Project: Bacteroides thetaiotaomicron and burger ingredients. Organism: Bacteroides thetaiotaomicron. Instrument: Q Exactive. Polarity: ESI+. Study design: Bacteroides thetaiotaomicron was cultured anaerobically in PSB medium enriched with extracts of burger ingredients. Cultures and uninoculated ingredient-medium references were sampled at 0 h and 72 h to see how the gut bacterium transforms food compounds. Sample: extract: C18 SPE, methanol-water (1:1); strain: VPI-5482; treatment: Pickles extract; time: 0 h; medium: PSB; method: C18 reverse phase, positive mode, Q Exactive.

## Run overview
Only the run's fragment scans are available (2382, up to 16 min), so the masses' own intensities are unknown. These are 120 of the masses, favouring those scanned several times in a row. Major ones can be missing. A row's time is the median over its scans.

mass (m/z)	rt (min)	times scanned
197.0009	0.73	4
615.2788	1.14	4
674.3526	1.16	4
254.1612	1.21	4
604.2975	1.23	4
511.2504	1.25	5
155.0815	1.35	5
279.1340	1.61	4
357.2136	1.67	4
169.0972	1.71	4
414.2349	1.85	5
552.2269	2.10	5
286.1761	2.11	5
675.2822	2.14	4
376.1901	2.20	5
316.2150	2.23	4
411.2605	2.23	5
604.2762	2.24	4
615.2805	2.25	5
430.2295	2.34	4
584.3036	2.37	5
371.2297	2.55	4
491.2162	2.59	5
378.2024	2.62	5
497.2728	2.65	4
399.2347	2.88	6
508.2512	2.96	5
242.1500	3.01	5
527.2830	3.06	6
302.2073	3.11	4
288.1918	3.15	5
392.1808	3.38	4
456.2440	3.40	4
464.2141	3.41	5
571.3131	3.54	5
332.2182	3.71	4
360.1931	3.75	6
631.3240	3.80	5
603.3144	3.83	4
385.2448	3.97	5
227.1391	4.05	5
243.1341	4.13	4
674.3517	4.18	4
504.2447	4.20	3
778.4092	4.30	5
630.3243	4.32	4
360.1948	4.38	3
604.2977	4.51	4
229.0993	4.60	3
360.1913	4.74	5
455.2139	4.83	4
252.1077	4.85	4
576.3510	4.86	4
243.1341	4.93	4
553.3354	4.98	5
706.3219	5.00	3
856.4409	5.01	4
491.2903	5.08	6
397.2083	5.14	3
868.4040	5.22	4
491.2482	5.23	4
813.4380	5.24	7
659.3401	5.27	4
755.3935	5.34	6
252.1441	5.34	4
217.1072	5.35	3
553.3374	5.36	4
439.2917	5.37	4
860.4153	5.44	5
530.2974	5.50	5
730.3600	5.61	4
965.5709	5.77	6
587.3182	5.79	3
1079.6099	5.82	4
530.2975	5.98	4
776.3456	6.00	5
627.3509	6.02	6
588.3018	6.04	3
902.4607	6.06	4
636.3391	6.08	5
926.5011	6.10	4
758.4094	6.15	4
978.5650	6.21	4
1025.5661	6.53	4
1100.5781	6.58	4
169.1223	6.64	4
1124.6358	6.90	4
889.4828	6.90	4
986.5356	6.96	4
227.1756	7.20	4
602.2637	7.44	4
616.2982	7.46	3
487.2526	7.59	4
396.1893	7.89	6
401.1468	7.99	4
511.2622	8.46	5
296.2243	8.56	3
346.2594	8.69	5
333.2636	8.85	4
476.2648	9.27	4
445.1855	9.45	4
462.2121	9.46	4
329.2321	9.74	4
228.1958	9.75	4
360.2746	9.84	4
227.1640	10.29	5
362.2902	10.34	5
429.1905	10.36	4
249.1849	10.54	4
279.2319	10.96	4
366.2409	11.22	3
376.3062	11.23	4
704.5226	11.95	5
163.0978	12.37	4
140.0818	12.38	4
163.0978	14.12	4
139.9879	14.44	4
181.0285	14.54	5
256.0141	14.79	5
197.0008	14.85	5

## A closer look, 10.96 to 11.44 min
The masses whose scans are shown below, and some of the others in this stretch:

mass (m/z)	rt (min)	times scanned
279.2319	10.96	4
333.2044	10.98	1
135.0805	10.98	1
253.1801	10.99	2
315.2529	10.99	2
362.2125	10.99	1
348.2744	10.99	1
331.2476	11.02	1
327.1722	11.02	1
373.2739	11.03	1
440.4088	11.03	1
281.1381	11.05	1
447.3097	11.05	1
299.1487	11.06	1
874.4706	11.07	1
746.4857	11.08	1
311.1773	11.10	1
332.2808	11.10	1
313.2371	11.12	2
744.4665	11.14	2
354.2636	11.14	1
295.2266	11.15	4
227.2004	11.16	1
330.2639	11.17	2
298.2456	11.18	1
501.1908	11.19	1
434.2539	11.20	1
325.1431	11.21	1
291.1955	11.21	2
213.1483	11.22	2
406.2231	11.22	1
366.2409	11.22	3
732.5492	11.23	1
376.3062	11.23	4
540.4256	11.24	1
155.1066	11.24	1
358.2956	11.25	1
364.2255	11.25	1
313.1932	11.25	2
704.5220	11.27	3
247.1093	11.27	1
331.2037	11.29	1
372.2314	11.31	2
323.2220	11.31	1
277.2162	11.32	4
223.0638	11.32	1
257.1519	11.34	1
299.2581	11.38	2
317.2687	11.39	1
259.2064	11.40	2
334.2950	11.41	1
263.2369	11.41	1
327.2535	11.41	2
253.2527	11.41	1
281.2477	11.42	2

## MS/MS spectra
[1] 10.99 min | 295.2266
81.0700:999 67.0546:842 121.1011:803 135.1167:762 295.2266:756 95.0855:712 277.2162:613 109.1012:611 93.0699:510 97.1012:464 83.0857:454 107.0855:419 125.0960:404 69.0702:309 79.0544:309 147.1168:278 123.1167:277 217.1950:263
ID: The ion is C18H31O3+.
Assigned peaks: 67.0546 C5H7+ | 69.0702 C5H9+ | 79.0544 C6H7+ | 81.0700 C6H9+ | 83.0857 C6H11+ | 93.0699 C7H9+ | 95.0855 C7H11+ | 97.1012 C7H13+ | 107.0855 C8H11+ | 109.1012 C8H13+ | 121.1011 C9H13+ | 123.1167 C9H15+ | 125.0960 C8H13O+ | 135.1167 C10H15+ | 147.1168 C11H15+ | 217.1950 C16H25+ (loss of C2H6O3) | 277.2162 C18H29O2+ (loss of H2O) | 295.2266 C18H31O3+ (precursor)

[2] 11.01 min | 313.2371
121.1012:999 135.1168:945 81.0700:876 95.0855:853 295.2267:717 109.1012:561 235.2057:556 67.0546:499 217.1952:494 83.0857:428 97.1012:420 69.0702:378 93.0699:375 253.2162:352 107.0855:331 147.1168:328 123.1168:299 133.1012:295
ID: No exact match. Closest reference: FA 18:2;O ([M+H]+ 297.2424), shifted by +15.9949 (+O). Ion C18H33O4+, neutral C18H32O4. Likely change: an extra oxygen (hydroxylated or oxidized form). The link is tentative.
Assigned peaks: 67.0546 C5H7+ | 69.0702 C5H9+ | 81.0700 C6H9+ | 83.0857 C6H11+ | 93.0699 C7H9+ | 95.0855 C7H11+ | 97.1012 C7H13+ | 107.0855 C8H11+ | 109.1012 C8H13+ | 121.1012 C9H13+ | 123.1168 C9H15+ | 133.1012 C10H13+ | 135.1168 C10H15+ | 147.1168 C11H15+ | 295.2267 C18H31O3+ (loss of H2O)

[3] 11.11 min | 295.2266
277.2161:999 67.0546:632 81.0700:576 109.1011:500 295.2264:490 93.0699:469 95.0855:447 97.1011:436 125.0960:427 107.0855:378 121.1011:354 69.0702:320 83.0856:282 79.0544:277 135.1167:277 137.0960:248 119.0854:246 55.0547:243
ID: The ion is C18H31O3+.
Assigned peaks: 55.0547 C4H7+ | 67.0546 C5H7+ | 69.0702 C5H9+ | 79.0544 C6H7+ | 81.0700 C6H9+ | 83.0856 C6H11+ | 93.0699 C7H9+ | 95.0855 C7H11+ | 97.1011 C7H13+ | 107.0855 C8H11+ | 109.1011 C8H13+ | 119.0854 C9H11+ | 121.1011 C9H13+ | 125.0960 C8H13O+ | 135.1167 C10H15+ | 137.0960 C9H13O+ | 277.2161 C18H29O2+ (loss of H2O) | 295.2264 C18H31O3+ (precursor)

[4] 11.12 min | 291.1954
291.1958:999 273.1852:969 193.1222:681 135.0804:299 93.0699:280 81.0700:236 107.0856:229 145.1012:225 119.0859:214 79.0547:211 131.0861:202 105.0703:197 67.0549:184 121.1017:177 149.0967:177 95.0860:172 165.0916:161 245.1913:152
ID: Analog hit: FA 18:2;O3 | [M+H-2H2O]+ | delta -2.0157 | -H2. That gives C18H27O3+. The formula is firmer than the structure.
Assigned peaks: 67.0549 C5H7+ | 79.0547 C6H7+ | 81.0700 C6H9+ | 93.0699 C7H9+ | 95.0860 C7H11+ | 105.0703 C8H9+ | 107.0856 C8H11+ | 119.0859 C9H11+ | 121.1017 C9H13+ | 131.0861 C10H11+ | 135.0804 C9H11O+ | 145.1012 C11H13+ | 149.0967 C10H13O+ | 273.1852 C18H25O2+ (loss of H2O) | 291.1958 C18H27O3+ (precursor)

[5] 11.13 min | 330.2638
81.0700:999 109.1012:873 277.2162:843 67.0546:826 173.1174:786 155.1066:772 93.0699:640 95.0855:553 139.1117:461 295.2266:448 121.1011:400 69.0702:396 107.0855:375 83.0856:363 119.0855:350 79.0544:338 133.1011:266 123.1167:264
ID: The ion is C18H36NO4+.
Assigned peaks: 67.0546 C5H7+ | 69.0702 C5H9+ | 79.0544 C6H7+ | 81.0700 C6H9+ | 83.0856 C6H11+ | 93.0699 C7H9+ | 95.0855 C7H11+ | 107.0855 C8H11+ | 109.1012 C8H13+ | 119.0855 C9H11+ | 121.1011 C9H13+ | 123.1167 C9H15+ | 133.1011 C10H13+ | 139.1117 C9H15O+ | 155.1066 C9H15O2+ | 173.1174 C9H17O3+ | 277.2162 C18H29O2+ (loss of 2 H2O + NH3) | 295.2266 C18H31O3+ (loss of H2O + NH3)

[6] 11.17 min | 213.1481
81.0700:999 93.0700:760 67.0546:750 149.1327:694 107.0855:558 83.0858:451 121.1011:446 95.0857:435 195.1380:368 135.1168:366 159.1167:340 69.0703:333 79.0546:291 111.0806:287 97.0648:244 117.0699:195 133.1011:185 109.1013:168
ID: The ion is C12H21O3+.
Assigned peaks: 67.0546 C5H7+ | 69.0703 C5H9+ | 79.0546 C6H7+ | 81.0700 C6H9+ | 83.0858 C6H11+ | 93.0700 C7H9+ | 95.0857 C7H11+ | 97.0648 C6H9O+ | 107.0855 C8H11+ | 109.1013 C8H13+ | 111.0806 C7H11O+ | 117.0699 C9H9+ | 121.1011 C9H13+ (loss of C3H8O3) | 133.1011 C10H13+ | 135.1168 C10H15+ (loss of C2H6O3) | 149.1327 C11H17+ (loss of CH2O2 + H2O) | 159.1167 C12H15+ (loss of 3 H2O) | 195.1380 C12H19O2+ (loss of H2O)

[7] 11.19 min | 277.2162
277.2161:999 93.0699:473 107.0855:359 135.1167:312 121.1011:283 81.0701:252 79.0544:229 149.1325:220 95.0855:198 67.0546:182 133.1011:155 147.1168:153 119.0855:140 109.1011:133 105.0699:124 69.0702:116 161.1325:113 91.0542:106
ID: The ion is C18H29O2+.
Assigned peaks: 67.0546 C5H7+ | 69.0702 C5H9+ | 79.0544 C6H7+ | 81.0701 C6H9+ | 91.0542 C7H7+ | 93.0699 C7H9+ | 95.0855 C7H11+ | 105.0699 C8H9+ | 107.0855 C8H11+ | 109.1011 C8H13+ | 119.0855 C9H11+ | 121.1011 C9H13+ | 133.1011 C10H13+ | 135.1167 C10H15+ | 147.1168 C11H15+ | 149.1325 C11H17+ | 161.1325 C12H17+ | 277.2161 C18H29O2+ (precursor)

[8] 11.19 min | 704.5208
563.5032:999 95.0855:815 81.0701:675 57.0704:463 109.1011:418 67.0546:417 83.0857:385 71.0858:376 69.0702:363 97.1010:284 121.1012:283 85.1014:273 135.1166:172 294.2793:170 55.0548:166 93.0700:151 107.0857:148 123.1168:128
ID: phosphatidylethanolamine; PE 33:1; C38H74NO8P; [M+H]+.
Assigned peaks: 55.0548 C4H7+ | 57.0704 C4H9+ | 67.0546 C5H7+ | 69.0702 C5H9+ | 71.0858 C5H11+ | 81.0701 C6H9+ | 83.0857 C6H11+ | 85.1014 C6H13+ | 93.0700 C7H9+ | 95.0855 C7H11+ | 97.1010 C7H13+ | 107.0857 C8H11+ | 109.1011 C8H13+ | 121.1012 C9H13+ | 123.1168 C9H15+ | 135.1166 C10H15+ | 294.2793 C19H36NO+ | 563.5032 C36H67O4+

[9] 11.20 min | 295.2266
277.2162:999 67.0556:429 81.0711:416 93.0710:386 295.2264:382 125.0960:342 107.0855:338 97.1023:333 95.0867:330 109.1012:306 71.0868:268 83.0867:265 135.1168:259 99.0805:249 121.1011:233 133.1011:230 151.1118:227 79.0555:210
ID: The ion is C18H31O3+. Class: Fatty Acyls.
Assigned peaks: 99.0805 C6H11O+ | 107.0855 C8H11+ | 109.1012 C8H13+ | 121.1011 C9H13+ | 125.0960 C8H13O+ | 133.1011 C10H13+ | 135.1168 C10H15+ | 151.1118 C10H15O+ | 277.2162 C18H29O2+ (loss of H2O) | 295.2264 C18H31O3+ (precursor)

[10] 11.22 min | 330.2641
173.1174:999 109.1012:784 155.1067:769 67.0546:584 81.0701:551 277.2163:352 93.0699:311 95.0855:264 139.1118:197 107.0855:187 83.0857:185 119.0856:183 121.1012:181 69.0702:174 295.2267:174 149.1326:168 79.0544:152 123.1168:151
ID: Ion C18H36NO4+, likely [M+NH4]+ of C18H32O4; structure open.
Assigned peaks: 67.0546 C5H7+ | 69.0702 C5H9+ | 79.0544 C6H7+ | 81.0701 C6H9+ | 83.0857 C6H11+ | 93.0699 C7H9+ | 95.0855 C7H11+ | 107.0855 C8H11+ | 109.1012 C8H13+ | 119.0856 C9H11+ | 121.1012 C9H13+ | 123.1168 C9H15+ | 139.1118 C9H15O+ | 149.1326 C11H17+ | 155.1067 C9H15O2+ | 173.1174 C9H17O3+ | 277.2163 C18H29O2+ (loss of 2 H2O + NH3) | 295.2267 C18H31O3+ (loss of H2O + NH3)

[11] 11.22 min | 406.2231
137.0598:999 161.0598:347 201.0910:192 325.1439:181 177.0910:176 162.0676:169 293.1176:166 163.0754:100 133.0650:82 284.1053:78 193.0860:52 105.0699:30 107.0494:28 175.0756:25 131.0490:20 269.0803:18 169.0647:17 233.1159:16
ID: Ion C22H32NO6+, likely [M+NH4]+ of C22H28O6; structure open.
Ranked candidates for C22H28O6 [M+NH4]+: COCC=Cc1ccc(OC(C)C(OC)c2ccc(O)c(OC)c2)c(OC)c1 (in silico) (0.09) | C=CCc1ccc(OC(CO)C(OCC)c2ccc(O)c(OC)c2)c(OC)c1 (in silico) (0.03) | something else (0.88)
Assigned peaks: 133.0650 C9H9O+ | 137.0598 C8H9O2+ | 161.0598 C10H9O2+ | 162.0676 C10H10O2+• | 163.0754 C10H11O2+ | 177.0910 C11H13O2+ | 193.0860 C11H13O3+ | 201.0910 C13H13O2+ | 293.1176 C19H17O3+ | 325.1439 C20H21O4+

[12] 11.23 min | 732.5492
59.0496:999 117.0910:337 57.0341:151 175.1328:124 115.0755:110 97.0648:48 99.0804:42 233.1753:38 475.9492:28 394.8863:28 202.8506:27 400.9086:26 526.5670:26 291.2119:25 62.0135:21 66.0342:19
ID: PPG (12), CC(O)COC(C)COC(C)COC(C)COC(C)COC(C)COC(C)COC(C)COC(C)COC(C)COC(C)COC(C)CO; C36H74O13, [M+NH4]+. No standard was run. Class: Organooxygen compounds.
Ranked candidates for C36H74O13 [M+NH4]+: PPG (12), CC(O)COC(C)COC(C)COC(C)COC(C)COC(C)COC(C)COC(C)COC(C)COC(C)COC(C)COC(C)CO (0.94) | something else (0.06)
Assigned peaks: 57.0341 C3H5O+ | 59.0496 C3H7O+ | 97.0648 C6H9O+ | 99.0804 C6H11O+ | 115.0755 C6H11O2+ | 117.0910 C6H13O2+ | 175.1328 C9H19O3+

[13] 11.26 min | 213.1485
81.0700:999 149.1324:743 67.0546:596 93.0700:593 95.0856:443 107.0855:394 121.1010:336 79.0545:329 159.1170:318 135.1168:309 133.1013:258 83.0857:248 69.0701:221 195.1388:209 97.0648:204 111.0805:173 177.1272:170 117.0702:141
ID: The ion is C12H21O3+.
Ranked candidates for C12H22O4 [M+H-H2O]+: Dodecanedioic acid, O=C(O)CCCCCCCCCCC(=O)O (0.13) | something else (0.87)
Assigned peaks: 67.0546 C5H7+ | 69.0701 C5H9+ | 79.0545 C6H7+ | 81.0700 C6H9+ | 83.0857 C6H11+ | 93.0700 C7H9+ | 95.0856 C7H11+ | 97.0648 C6H9O+ | 107.0855 C8H11+ | 111.0805 C7H11O+ | 117.0702 C9H9+ | 121.1010 C9H13+ (loss of C3H8O3) | 133.1013 C10H13+ | 135.1168 C10H15+ (loss of C2H6O3) | 149.1324 C11H17+ (loss of CH2O2 + H2O) | 159.1170 C12H15+ (loss of 3 H2O) | 177.1272 C12H17O+ (loss of 2 H2O) | 195.1388 C12H19O2+ (loss of H2O)

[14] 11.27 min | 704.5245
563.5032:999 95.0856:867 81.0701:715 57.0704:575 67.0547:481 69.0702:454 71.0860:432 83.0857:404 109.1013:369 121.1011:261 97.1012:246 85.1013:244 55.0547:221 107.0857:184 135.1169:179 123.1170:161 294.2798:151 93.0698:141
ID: [M+H]+ of PE 33:1, C38H74NO8P (rule-based lipid annotation).
Assigned peaks: 55.0547 C4H7+ | 57.0704 C4H9+ | 67.0547 C5H7+ | 69.0702 C5H9+ | 71.0860 C5H11+ | 81.0701 C6H9+ | 83.0857 C6H11+ | 85.1013 C6H13+ | 93.0698 C7H9+ | 95.0856 C7H11+ | 97.1012 C7H13+ | 107.0857 C8H11+ | 109.1013 C8H13+ | 121.1011 C9H13+ | 123.1170 C9H15+ | 135.1169 C10H15+ | 294.2798 C19H36NO+ | 563.5032 C36H67O4+

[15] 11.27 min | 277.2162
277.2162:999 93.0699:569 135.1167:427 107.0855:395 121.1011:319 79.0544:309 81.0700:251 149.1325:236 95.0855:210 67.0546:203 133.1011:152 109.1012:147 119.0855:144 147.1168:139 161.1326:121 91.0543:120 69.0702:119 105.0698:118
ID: The ion is C18H29O2+.
Assigned peaks: 67.0546 C5H7+ | 69.0702 C5H9+ | 79.0544 C6H7+ | 81.0700 C6H9+ | 91.0543 C7H7+ | 93.0699 C7H9+ | 95.0855 C7H11+ | 105.0698 C8H9+ | 107.0855 C8H11+ | 109.1012 C8H13+ | 119.0855 C9H11+ | 121.1011 C9H13+ | 133.1011 C10H13+ | 135.1167 C10H15+ | 147.1168 C11H15+ | 149.1325 C11H17+ | 161.1326 C12H17+ | 277.2162 C18H29O2+ (precursor)

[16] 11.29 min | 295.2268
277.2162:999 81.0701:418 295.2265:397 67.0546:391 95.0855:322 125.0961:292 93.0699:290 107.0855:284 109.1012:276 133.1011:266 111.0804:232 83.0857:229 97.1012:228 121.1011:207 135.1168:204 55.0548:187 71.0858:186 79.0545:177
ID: The ion is C18H31O3+.
Assigned peaks: 55.0548 C4H7+ | 67.0546 C5H7+ | 71.0858 C5H11+ | 79.0545 C6H7+ | 81.0701 C6H9+ | 83.0857 C6H11+ | 93.0699 C7H9+ | 95.0855 C7H11+ | 97.1012 C7H13+ | 107.0855 C8H11+ | 109.1012 C8H13+ | 111.0804 C7H11O+ | 121.1011 C9H13+ | 125.0961 C8H13O+ | 133.1011 C10H13+ | 135.1168 C10H15+ | 277.2162 C18H29O2+ (loss of H2O) | 295.2265 C18H31O3+ (precursor)

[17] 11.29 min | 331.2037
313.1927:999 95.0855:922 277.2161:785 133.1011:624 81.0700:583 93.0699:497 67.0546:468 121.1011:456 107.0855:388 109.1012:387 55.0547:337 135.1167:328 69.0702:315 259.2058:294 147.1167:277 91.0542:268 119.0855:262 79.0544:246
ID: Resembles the [M+H-H2O]+ spectrum of FA 18:1;O2 (m/z 297.2424); the precursor differs by +Cl -H. That gives C18H32ClO3+. The link is tentative.
Assigned peaks: 55.0547 C4H7+ | 67.0546 C5H7+ | 69.0702 C5H9+ | 79.0544 C6H7+ | 81.0700 C6H9+ | 91.0542 C7H7+ | 93.0699 C7H9+ | 95.0855 C7H11+ | 107.0855 C8H11+ | 109.1012 C8H13+ | 119.0855 C9H11+ | 121.1011 C9H13+ | 133.1011 C10H13+ | 135.1167 C10H15+ | 147.1167 C11H15+ | 313.1927 C18H30ClO2+ (loss of H2O)

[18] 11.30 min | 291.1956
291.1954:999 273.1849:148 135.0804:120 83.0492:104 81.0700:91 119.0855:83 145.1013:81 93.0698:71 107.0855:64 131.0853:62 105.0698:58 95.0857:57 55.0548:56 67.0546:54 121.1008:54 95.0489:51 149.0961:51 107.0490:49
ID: The ion is C18H27O3+.
Assigned peaks: 55.0548 C4H7+ | 67.0546 C5H7+ | 81.0700 C6H9+ | 83.0492 C5H7O+ | 93.0698 C7H9+ | 95.0489 C6H7O+ | 95.0857 C7H11+ | 105.0698 C8H9+ | 107.0490 C7H7O+ | 107.0855 C8H11+ | 119.0855 C9H11+ | 121.1008 C9H13+ | 131.0853 C10H11+ | 135.0804 C9H11O+ | 145.1013 C11H13+ | 149.0961 C10H13O+ | 273.1849 C18H25O2+ (loss of H2O) | 291.1954 C18H27O3+ (precursor)

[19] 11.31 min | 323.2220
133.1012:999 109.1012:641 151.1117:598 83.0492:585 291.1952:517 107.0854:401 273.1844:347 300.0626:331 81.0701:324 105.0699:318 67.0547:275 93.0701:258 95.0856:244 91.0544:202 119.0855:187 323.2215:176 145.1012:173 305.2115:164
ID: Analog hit: FA 18:3;O2 | [M+H-H2O]+ | delta +30.0106 | +CH2O. That gives C19H31O4+. The formula is firmer than the structure.
Assigned peaks: 67.0547 C5H7+ | 81.0701 C6H9+ | 83.0492 C5H7O+ | 91.0544 C7H7+ | 93.0701 C7H9+ | 95.0856 C7H11+ | 105.0699 C8H9+ | 107.0854 C8H11+ | 109.1012 C8H13+ | 119.0855 C9H11+ | 133.1012 C10H13+ | 145.1012 C11H13+ | 151.1117 C10H15O+ | 305.2115 C19H29O3+ (loss of H2O) | 323.2215 C19H31O4+ (precursor)

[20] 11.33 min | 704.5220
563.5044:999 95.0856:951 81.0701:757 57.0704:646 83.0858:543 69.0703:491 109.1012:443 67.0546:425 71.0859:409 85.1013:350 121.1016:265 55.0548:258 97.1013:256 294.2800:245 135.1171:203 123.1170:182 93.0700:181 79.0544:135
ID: Level 3: PE 33:1 | C38H74NO8P | [M+H]+.
Assigned peaks: 55.0548 C4H7+ | 57.0704 C4H9+ | 67.0546 C5H7+ | 69.0703 C5H9+ | 71.0859 C5H11+ | 79.0544 C6H7+ | 81.0701 C6H9+ | 83.0858 C6H11+ | 85.1013 C6H13+ | 93.0700 C7H9+ | 95.0856 C7H11+ | 97.1013 C7H13+ | 109.1012 C8H13+ | 121.1016 C9H13+ | 123.1170 C9H15+ | 135.1171 C10H15+ | 294.2800 C19H36NO+ | 563.5044 C36H67O4+

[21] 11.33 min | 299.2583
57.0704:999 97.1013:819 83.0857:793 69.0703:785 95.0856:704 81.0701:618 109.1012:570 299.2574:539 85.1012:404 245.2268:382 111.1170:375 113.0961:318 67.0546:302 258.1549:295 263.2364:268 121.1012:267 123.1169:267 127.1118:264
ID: The ion is C18H35O3+.
Assigned peaks: 57.0704 C4H9+ | 67.0546 C5H7+ | 69.0703 C5H9+ | 81.0701 C6H9+ | 83.0857 C6H11+ | 85.1012 C6H13+ | 95.0856 C7H11+ | 97.1013 C7H13+ | 109.1012 C8H13+ | 111.1170 C8H15+ | 113.0961 C7H13O+ | 121.1012 C9H13+ | 123.1169 C9H15+ | 127.1118 C8H15O+ | 245.2268 C18H29+ (loss of 3 H2O) | 263.2364 C18H31O+ (loss of 2 H2O) | 299.2574 C18H35O3+ (precursor)

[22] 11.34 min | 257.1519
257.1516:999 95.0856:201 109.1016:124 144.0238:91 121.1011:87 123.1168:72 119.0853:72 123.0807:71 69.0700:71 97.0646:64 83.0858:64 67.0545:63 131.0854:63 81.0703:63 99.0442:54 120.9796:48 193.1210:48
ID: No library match. No confident formula. Small ions: 131.0854 C10H11+, 123.1168 C9H15+, 123.0807 C8H11O+, 121.1011 C9H13+, 119.0853 C9H11+, 109.1016 C8H13+, 99.0442 C5H7O2+, 97.0646 C6H9O+, 95.0856 C7H11+, 83.0858 C6H11+, 81.0703 C6H9+, 69.0700 C5H9+, 67.0545 C5H7+.

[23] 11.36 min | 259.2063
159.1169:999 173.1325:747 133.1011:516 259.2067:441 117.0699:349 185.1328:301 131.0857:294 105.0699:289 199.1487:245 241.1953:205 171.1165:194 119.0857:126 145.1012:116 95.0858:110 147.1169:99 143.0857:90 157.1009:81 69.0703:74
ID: The ion is C18H27O+. Class: Fatty Acyls.
Assigned peaks: 69.0703 C5H9+ | 95.0858 C7H11+ | 105.0699 C8H9+ | 117.0699 C9H9+ | 119.0857 C9H11+ | 131.0857 C10H11+ | 133.1011 C10H13+ | 143.0857 C11H11+ | 145.1012 C11H13+ | 147.1169 C11H15+ | 157.1009 C12H13+ | 159.1169 C12H15+ | 171.1165 C13H15+ (loss of C5H12O) | 173.1325 C13H17+ (loss of C5H10O) | 185.1328 C14H17+ (loss of C4H10O) | 199.1487 C15H19+ (loss of C3H8O) | 241.1953 C18H25+ (loss of H2O) | 259.2067 C18H27O+ (precursor)

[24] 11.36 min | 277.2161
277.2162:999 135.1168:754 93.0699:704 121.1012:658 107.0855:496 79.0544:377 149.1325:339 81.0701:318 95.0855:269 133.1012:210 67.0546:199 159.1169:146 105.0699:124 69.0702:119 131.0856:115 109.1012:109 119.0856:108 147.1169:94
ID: The ion is C18H29O2+.
Assigned peaks: 67.0546 C5H7+ | 69.0702 C5H9+ | 79.0544 C6H7+ | 81.0701 C6H9+ | 93.0699 C7H9+ | 95.0855 C7H11+ | 105.0699 C8H9+ | 107.0855 C8H11+ | 109.1012 C8H13+ | 119.0856 C9H11+ | 121.1012 C9H13+ | 131.0856 C10H11+ | 133.1012 C10H13+ | 135.1168 C10H15+ | 147.1169 C11H15+ | 149.1325 C11H17+ | 159.1169 C12H15+ | 277.2162 C18H29O2+ (precursor)

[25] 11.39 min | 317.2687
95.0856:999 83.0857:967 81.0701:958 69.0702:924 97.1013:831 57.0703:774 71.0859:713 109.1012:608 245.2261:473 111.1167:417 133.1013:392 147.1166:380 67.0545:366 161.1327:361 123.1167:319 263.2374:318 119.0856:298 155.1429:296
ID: C18H36O4, [M+H]+: 9,10-Dihydroxystearic acid or an isomer (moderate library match). CCCCCCCCC(O)C(O)CCCCCCCC(=O)O Shorthand FA 18:0;O2. Chain isomers are possible. Belongs to Lipids and lipid-like molecules / Fatty Acyls.
Assigned peaks: 57.0703 C4H9+ | 67.0545 C5H7+ | 69.0702 C5H9+ | 71.0859 C5H11+ | 81.0701 C6H9+ | 83.0857 C6H11+ | 95.0856 C7H11+ | 97.1013 C7H13+ | 109.1012 C8H13+ | 263.2374 C18H31O+ (loss of 3 H2O)

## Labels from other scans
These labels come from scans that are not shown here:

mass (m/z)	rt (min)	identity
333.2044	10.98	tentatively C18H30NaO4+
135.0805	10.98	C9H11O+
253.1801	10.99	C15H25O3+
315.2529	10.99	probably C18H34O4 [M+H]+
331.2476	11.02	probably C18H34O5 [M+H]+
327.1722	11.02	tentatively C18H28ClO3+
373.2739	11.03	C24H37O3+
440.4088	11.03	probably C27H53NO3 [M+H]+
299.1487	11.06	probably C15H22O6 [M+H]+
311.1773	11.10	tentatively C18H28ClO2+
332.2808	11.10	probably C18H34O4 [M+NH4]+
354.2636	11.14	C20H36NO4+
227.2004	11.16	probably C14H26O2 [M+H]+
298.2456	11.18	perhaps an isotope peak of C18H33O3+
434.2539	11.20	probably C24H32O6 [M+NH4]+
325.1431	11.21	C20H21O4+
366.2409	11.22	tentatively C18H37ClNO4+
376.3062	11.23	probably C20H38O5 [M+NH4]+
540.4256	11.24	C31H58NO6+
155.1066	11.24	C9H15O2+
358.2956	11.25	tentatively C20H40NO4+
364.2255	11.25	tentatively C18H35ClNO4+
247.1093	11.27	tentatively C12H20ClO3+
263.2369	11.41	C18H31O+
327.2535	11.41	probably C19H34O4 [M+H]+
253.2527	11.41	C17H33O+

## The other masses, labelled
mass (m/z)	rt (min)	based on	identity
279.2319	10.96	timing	probably [M+H-2H2O]+ of the molecule that gives 315.2529 (C18H34O4)
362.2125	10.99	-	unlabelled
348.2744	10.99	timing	probably [M+NH4]+ of the molecule that gives 331.2476 (C18H34O5)
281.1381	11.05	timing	probably [M+H-H2O]+ of the molecule that gives 299.1487 (C15H22O6)
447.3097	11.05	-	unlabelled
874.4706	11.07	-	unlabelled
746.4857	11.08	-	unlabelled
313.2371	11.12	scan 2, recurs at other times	probably C18H32O4 [M+H]+ (perhaps background, or a peak's tail)
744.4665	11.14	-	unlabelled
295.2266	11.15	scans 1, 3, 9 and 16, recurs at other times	C18H31O3+ (perhaps background, or a peak's tail)
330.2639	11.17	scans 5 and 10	probably C18H32O4 [M+NH4]+
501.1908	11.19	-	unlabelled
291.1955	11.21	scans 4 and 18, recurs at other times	C18H27O3+ (perhaps background, or a peak's tail)
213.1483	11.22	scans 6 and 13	C12H21O3+
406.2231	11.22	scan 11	probably C22H28O6 [M+NH4]+
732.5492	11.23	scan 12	PPG (12), C36H74O13 [M+NH4]+, usually a lab contaminant
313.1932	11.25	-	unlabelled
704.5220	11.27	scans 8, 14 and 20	PE 33:1, C38H74NO8P [M+H]+
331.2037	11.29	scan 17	C18H32ClO3+
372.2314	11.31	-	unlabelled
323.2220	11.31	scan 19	C19H31O4+
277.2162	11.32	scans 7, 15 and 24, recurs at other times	C18H29O2+ (perhaps background, or a peak's tail)
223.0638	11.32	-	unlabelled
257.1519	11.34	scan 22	unlabelled
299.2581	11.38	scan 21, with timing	probably [M+H-H2O]+ of the molecule that gives 317.2687 (tentatively 9,10-Dihydroxystearic acid or an isomer)
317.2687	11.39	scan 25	tentatively 9,10-Dihydroxystearic acid or an isomer, C18H36O4 [M+H]+
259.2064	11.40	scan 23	C18H27O+
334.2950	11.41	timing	probably [M+NH4]+ of the molecule that gives 317.2687 (tentatively 9,10-Dihydroxystearic acid or an isomer)
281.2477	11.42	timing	probably [M+H-2H2O]+ of the molecule that gives 317.2687 (tentatively 9,10-Dihydroxystearic acid or an isomer)

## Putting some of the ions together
- At 10.99 min, 2 masses probably come from one molecule, C18H34O4: 315.2529 [M+H]+ and 279.2319 [M+H-2H2O]+.
- At 11.02 min, 2 masses probably come from one molecule, C18H34O5: 331.2476 [M+H]+ and 348.2744 [M+NH4]+.
- At 11.06 min, 2 masses probably come from one molecule, C15H22O6: 299.1487 [M+H]+ and 281.1381 [M+H-H2O]+.
- At 11.39 min, 4 masses probably come from one molecule, tentatively 9,10-Dihydroxystearic acid or an isomer (C18H36O4): 317.2687 [M+H]+, 334.2950 [M+NH4]+, 299.2581 [M+H-H2O]+ and 281.2477 [M+H-2H2O]+.